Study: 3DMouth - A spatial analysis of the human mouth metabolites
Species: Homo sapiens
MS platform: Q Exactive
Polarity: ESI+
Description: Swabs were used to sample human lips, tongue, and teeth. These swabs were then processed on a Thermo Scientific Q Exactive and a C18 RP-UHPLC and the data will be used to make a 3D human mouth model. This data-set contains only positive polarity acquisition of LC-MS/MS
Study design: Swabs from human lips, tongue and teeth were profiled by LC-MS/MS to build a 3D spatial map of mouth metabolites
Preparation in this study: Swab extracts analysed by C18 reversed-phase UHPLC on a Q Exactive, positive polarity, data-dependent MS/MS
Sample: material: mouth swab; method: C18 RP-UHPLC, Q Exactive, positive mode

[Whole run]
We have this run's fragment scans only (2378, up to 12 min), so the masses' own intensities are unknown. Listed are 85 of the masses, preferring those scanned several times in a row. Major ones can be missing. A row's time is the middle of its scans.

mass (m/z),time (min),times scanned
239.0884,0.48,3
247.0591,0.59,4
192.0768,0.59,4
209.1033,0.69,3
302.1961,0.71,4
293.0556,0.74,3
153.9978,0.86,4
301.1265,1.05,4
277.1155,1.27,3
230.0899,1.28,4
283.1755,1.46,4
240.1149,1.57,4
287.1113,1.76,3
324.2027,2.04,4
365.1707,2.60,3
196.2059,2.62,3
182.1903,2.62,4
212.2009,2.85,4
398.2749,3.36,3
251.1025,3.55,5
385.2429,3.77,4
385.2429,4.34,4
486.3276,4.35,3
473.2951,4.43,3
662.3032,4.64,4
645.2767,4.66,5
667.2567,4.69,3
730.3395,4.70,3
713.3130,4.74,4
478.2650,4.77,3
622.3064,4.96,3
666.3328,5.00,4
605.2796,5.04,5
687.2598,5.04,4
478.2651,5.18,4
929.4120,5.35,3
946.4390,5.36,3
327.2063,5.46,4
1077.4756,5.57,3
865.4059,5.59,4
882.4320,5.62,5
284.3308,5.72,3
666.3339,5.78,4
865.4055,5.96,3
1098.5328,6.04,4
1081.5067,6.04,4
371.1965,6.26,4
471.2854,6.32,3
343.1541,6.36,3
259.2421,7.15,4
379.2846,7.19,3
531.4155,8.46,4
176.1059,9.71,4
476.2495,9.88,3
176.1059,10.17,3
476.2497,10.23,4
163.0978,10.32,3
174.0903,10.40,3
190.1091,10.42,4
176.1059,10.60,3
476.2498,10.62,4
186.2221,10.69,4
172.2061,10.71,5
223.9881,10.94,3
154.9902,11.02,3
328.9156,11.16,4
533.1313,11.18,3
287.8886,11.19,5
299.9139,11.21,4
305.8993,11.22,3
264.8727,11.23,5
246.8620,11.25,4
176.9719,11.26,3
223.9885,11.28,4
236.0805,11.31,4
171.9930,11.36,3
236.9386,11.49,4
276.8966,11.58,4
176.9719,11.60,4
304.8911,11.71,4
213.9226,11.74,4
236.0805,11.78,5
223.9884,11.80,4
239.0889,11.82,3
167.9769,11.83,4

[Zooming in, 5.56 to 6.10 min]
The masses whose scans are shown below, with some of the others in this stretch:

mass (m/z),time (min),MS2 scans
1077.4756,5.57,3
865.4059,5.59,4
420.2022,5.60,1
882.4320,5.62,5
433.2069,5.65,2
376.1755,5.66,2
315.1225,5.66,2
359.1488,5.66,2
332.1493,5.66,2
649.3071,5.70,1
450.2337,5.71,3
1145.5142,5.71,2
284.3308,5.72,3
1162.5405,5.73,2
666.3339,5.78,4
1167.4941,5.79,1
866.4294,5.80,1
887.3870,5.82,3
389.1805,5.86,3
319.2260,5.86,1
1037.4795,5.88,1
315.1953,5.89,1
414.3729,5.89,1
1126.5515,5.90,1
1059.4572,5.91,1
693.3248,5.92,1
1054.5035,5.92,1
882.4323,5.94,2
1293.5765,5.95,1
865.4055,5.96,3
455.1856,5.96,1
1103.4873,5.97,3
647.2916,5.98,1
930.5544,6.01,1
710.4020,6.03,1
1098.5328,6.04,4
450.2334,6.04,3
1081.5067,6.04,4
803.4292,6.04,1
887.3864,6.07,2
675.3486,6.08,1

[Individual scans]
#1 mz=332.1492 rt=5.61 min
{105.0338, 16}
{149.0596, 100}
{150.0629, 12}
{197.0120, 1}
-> Likely Diethylene glycol dibenzoate, O=C(OCCOCCOC(=O)c1ccccc1)c1ccccc1 (C18H18O5, [M+NH4]+). Confidence 0.76. Class: Benzene and substituted derivatives.
Structure candidates for C18H18O5 [M+NH4]+, most likely first:
  Diethylene glycol dibenzoate, O=C(OCCOCCOC(=O)c1ccccc1)c1ccccc1, p=76%
  not listed, p=24%

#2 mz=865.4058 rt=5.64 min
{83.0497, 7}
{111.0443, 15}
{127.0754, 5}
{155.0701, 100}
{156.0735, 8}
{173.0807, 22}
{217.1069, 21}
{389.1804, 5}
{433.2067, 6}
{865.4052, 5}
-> Tentative composition C40H65O20+. Confidence 0.81.

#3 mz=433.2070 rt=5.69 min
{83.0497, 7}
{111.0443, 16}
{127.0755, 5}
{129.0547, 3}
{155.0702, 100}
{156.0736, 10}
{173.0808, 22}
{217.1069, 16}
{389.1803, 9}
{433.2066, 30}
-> Tentatively 1,4,7,14,17,20-hexaoxacyclohexacosane-8,13,21,26-tetrone, O=C1CCCCC(=O)OCCOCCOC(=O)CCCCC(=O)OCCOCCO1 (C20H32O10, [M+H]+). Confidence 0.67. Class: Carboxylic acids and derivatives.
Structure candidates for C20H32O10 [M+H]+, most likely first:
  1,4,7,14,17,20-hexaoxacyclohexacosane-8,13,21,26-tetrone, O=C1CCCCC(=O)OCCOCCOC(=O)CCCCC(=O)OCCOCCO1, p=67%
  not listed, p=33%

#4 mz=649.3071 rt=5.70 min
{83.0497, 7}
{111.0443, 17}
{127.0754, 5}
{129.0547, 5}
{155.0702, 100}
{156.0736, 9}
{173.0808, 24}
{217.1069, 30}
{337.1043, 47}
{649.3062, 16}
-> Tentative composition C30H49O15+. Confidence 0.66.
Structure candidates for C30H48O15 [M+H]+, most likely first:
  O=C1CCCCC(=O)OCCOCCOC(=O)CCCCC(=O)OCCOCCOC(=O)CCCCC(=O)OCCOCCO1 (in silico), p=22%
  not listed, p=78%

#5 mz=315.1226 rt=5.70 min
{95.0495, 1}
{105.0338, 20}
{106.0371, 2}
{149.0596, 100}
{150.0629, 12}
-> Appears at about the same time as scan 1, and the two masses fit one molecule, C18H18O5, as [M+NH4]+ there and [M+H]+ here. Likely Diethylene glycol dibenzoate, O=C(OCCOCCOC(=O)c1ccccc1)c1ccccc1 (C18H18O5, [M+H]+). Confidence 0.84.
Structure candidates for C18H18O5 [M+H]+, most likely first:
  Diethylene glycol dibenzoate, O=C(OCCOCCOC(=O)c1ccccc1)c1ccccc1, p=84%
  not listed, p=16%

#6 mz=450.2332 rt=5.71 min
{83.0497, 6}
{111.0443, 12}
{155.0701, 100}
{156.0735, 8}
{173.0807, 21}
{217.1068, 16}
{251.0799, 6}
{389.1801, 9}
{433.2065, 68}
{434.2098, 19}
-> Likely 1,4,7,14,17,20-hexaoxacyclohexacosane-8,13,21,26-tetrone, O=C1CCCCC(=O)OCCOCCOC(=O)CCCCC(=O)OCCOCCO1 (C20H32O10, [M+NH4]+). Confidence 0.74. Class: Carboxylic acids and derivatives.
Structure candidates for C20H32O10 [M+NH4]+, most likely first:
  1,4,7,14,17,20-hexaoxacyclohexacosane-8,13,21,26-tetrone, O=C1CCCCC(=O)OCCOCCOC(=O)CCCCC(=O)OCCOCCO1, p=74%
  not listed, p=26%

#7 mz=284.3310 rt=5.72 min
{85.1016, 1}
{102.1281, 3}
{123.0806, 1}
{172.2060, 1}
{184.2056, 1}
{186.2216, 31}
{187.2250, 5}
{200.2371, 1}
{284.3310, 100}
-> Tentative composition C19H42N+. Confidence 0.77.

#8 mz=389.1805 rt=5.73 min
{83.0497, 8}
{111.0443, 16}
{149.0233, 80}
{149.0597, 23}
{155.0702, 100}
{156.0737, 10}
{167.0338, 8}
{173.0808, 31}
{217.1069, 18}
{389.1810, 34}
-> Tentatively 1,4,7,14,17-pentaoxacyclotricosane-8,13,18,23-tetrone, O=C1CCCCC(=O)OCCOC(=O)CCCCC(=O)OCCOCCO1 (C18H28O9, [M+H]+). Confidence 0.65.
Structure candidates for C18H28O9 [M+H]+, most likely first:
  1,4,7,14,17-pentaoxacyclotricosane-8,13,18,23-tetrone, O=C1CCCCC(=O)OCCOC(=O)CCCCC(=O)OCCOCCO1, p=65%
  not listed, p=35%

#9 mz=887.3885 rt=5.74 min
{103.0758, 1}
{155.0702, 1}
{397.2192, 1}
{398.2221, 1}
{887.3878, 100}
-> Ion C40H64NaO20+, likely [M+Na]+ of C40H64O20; structure open. Another ion of the same compound would help confirm this. Confidence 0.84.

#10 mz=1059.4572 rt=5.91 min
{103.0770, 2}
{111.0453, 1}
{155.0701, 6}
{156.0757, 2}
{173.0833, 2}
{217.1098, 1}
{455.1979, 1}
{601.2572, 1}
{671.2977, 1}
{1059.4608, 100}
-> Tentative composition C48H76NaO24+. Another ion of the same compound would help confirm this. Confidence 0.79.

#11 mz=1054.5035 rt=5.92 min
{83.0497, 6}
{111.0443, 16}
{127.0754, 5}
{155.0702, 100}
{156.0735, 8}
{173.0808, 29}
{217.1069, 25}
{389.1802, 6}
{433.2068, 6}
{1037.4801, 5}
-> Tentative composition C48H80NO24+. Confidence 0.69.

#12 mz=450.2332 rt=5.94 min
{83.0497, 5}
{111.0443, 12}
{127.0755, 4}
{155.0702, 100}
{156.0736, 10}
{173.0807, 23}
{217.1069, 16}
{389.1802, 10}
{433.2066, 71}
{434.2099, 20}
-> Likely 1,4,7,14,17,20-hexaoxacyclohexacosane-8,13,21,26-tetrone, O=C1CCCCC(=O)OCCOCCOC(=O)CCCCC(=O)OCCOCCO1 (C20H32O10, [M+NH4]+). Confidence 0.74. Class: Carboxylic acids and derivatives.
Structure candidates for C20H32O10 [M+NH4]+, most likely first:
  1,4,7,14,17,20-hexaoxacyclohexacosane-8,13,21,26-tetrone, O=C1CCCCC(=O)OCCOCCOC(=O)CCCCC(=O)OCCOCCO1, p=74%
  not listed, p=26%

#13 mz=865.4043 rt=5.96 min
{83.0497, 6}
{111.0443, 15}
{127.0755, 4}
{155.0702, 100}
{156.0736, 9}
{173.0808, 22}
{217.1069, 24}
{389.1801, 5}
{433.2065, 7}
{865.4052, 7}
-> Tentative composition C40H65O20+. Confidence 0.81.

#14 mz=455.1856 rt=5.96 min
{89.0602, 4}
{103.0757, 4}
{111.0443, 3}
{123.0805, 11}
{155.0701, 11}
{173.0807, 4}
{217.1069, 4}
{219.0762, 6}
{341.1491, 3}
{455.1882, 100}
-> Ion C20H32NaO10+, likely [2M+Na]+ of C10H16O5; structure open. Another ion of the same compound would help confirm this. Confidence 0.71.

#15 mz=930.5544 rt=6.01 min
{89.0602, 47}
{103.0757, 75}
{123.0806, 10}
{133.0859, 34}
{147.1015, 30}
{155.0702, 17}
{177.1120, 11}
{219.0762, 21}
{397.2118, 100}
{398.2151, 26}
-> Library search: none. No confident formula. Small ions: 89.0602 C4H9O2+.

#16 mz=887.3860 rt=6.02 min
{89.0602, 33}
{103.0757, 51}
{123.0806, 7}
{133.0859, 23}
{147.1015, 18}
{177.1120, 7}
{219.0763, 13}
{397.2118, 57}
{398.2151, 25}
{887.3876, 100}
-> Ion C40H64NaO20+, likely [M+Na]+ of C40H64O20; structure open. Another ion of the same compound would help confirm this. Confidence 0.85.

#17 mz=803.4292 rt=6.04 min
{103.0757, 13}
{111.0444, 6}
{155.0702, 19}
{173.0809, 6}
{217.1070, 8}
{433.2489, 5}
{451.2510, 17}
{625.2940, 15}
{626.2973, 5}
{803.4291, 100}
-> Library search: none. No confident formula.

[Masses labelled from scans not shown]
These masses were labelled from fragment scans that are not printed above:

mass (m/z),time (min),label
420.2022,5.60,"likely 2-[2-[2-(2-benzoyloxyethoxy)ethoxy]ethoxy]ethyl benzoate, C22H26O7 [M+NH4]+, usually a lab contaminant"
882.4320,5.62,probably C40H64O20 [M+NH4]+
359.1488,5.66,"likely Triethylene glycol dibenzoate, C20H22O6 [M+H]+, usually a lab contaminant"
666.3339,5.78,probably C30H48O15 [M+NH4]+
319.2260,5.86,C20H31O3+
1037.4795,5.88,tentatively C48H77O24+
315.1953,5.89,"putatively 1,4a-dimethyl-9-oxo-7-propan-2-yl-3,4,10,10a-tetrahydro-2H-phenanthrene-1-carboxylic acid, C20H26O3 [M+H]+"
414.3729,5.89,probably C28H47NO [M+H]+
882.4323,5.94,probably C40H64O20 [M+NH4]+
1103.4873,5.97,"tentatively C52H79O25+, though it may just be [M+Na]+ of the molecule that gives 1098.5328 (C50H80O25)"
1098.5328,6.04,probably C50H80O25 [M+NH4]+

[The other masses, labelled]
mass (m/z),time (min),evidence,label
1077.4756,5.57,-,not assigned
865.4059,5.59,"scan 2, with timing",probably [M+H]+ of the molecule that gives 882.4320 (C40H64O20)
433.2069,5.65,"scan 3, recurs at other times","tentatively 1,4,7,14,17,20-hexaoxacyclohexacosane-8,13,21,26-tetrone, C20H32O10 [M+H]+, usually a lab contaminant (perhaps background, or a peak's tail)"
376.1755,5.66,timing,"probably [M+NH4]+ of the molecule that gives 359.1488 (likely Triethylene glycol dibenzoate), usually a lab contaminant"
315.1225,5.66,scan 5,"likely Diethylene glycol dibenzoate, C18H18O5 [M+H]+, usually a lab contaminant"
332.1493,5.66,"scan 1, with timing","probably [M+NH4]+ of the molecule that gives 315.1225 (likely Diethylene glycol dibenzoate), usually a lab contaminant"
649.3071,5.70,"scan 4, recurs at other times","tentatively C30H49O15+ (perhaps background, or a peak's tail)"
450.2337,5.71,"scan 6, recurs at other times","likely 1,4,7,14,17,20-hexaoxacyclohexacosane-8,13,21,26-tetrone, C20H32O10 [M+NH4]+, usually a lab contaminant (perhaps background, or a peak's tail)"
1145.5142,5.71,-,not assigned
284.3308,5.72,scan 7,tentatively C19H42N+
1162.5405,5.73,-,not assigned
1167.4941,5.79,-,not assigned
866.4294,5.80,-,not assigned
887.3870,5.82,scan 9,probably C40H64O20 [M+Na]+
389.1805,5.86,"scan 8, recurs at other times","tentatively 1,4,7,14,17-pentaoxacyclotricosane-8,13,18,23-tetrone, C18H28O9 [M+H]+, usually a lab contaminant (perhaps background, or a peak's tail)"
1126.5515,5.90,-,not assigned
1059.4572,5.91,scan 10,tentatively C48H76NaO24+
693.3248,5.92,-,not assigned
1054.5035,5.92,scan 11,tentatively C48H80NO24+
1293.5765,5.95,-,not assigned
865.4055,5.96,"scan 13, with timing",probably [M+H]+ of the molecule that gives 882.4323 (C40H64O20)
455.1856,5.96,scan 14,probably C10H16O5 [2M+Na]+
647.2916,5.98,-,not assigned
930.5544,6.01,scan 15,not assigned
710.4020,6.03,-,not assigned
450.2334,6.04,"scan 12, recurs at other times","likely 1,4,7,14,17,20-hexaoxacyclohexacosane-8,13,21,26-tetrone, C20H32O10 [M+NH4]+, usually a lab contaminant (perhaps background, or a peak's tail)"
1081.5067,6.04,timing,probably [M+H]+ of the molecule that gives 1098.5328 (C50H80O25)
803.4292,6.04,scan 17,not assigned
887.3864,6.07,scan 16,probably C40H64O20 [M+Na]+
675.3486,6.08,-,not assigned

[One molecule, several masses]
- At 5.62 min, 2 masses probably come from one molecule, C40H64O20: 882.4320 [M+NH4]+ and 865.4059 [M+H]+.
- At 5.66 min, 2 masses probably come from one molecule, likely Diethylene glycol dibenzoate (C18H18O5), usually a lab contaminant: 315.1225 [M+H]+ and 332.1493 [M+NH4]+.
- At 5.66 min, 2 masses probably come from one molecule, likely Triethylene glycol dibenzoate (C20H22O6), usually a lab contaminant: 359.1488 [M+H]+ and 376.1755 [M+NH4]+.
- At 5.94 min, 2 masses probably come from one molecule, C40H64O20: 882.4323 [M+NH4]+ and 865.4055 [M+H]+.
- At 6.04 min, 2 masses probably come from one molecule, C50H80O25: 1098.5328 [M+NH4]+ and 1081.5067 [M+H]+.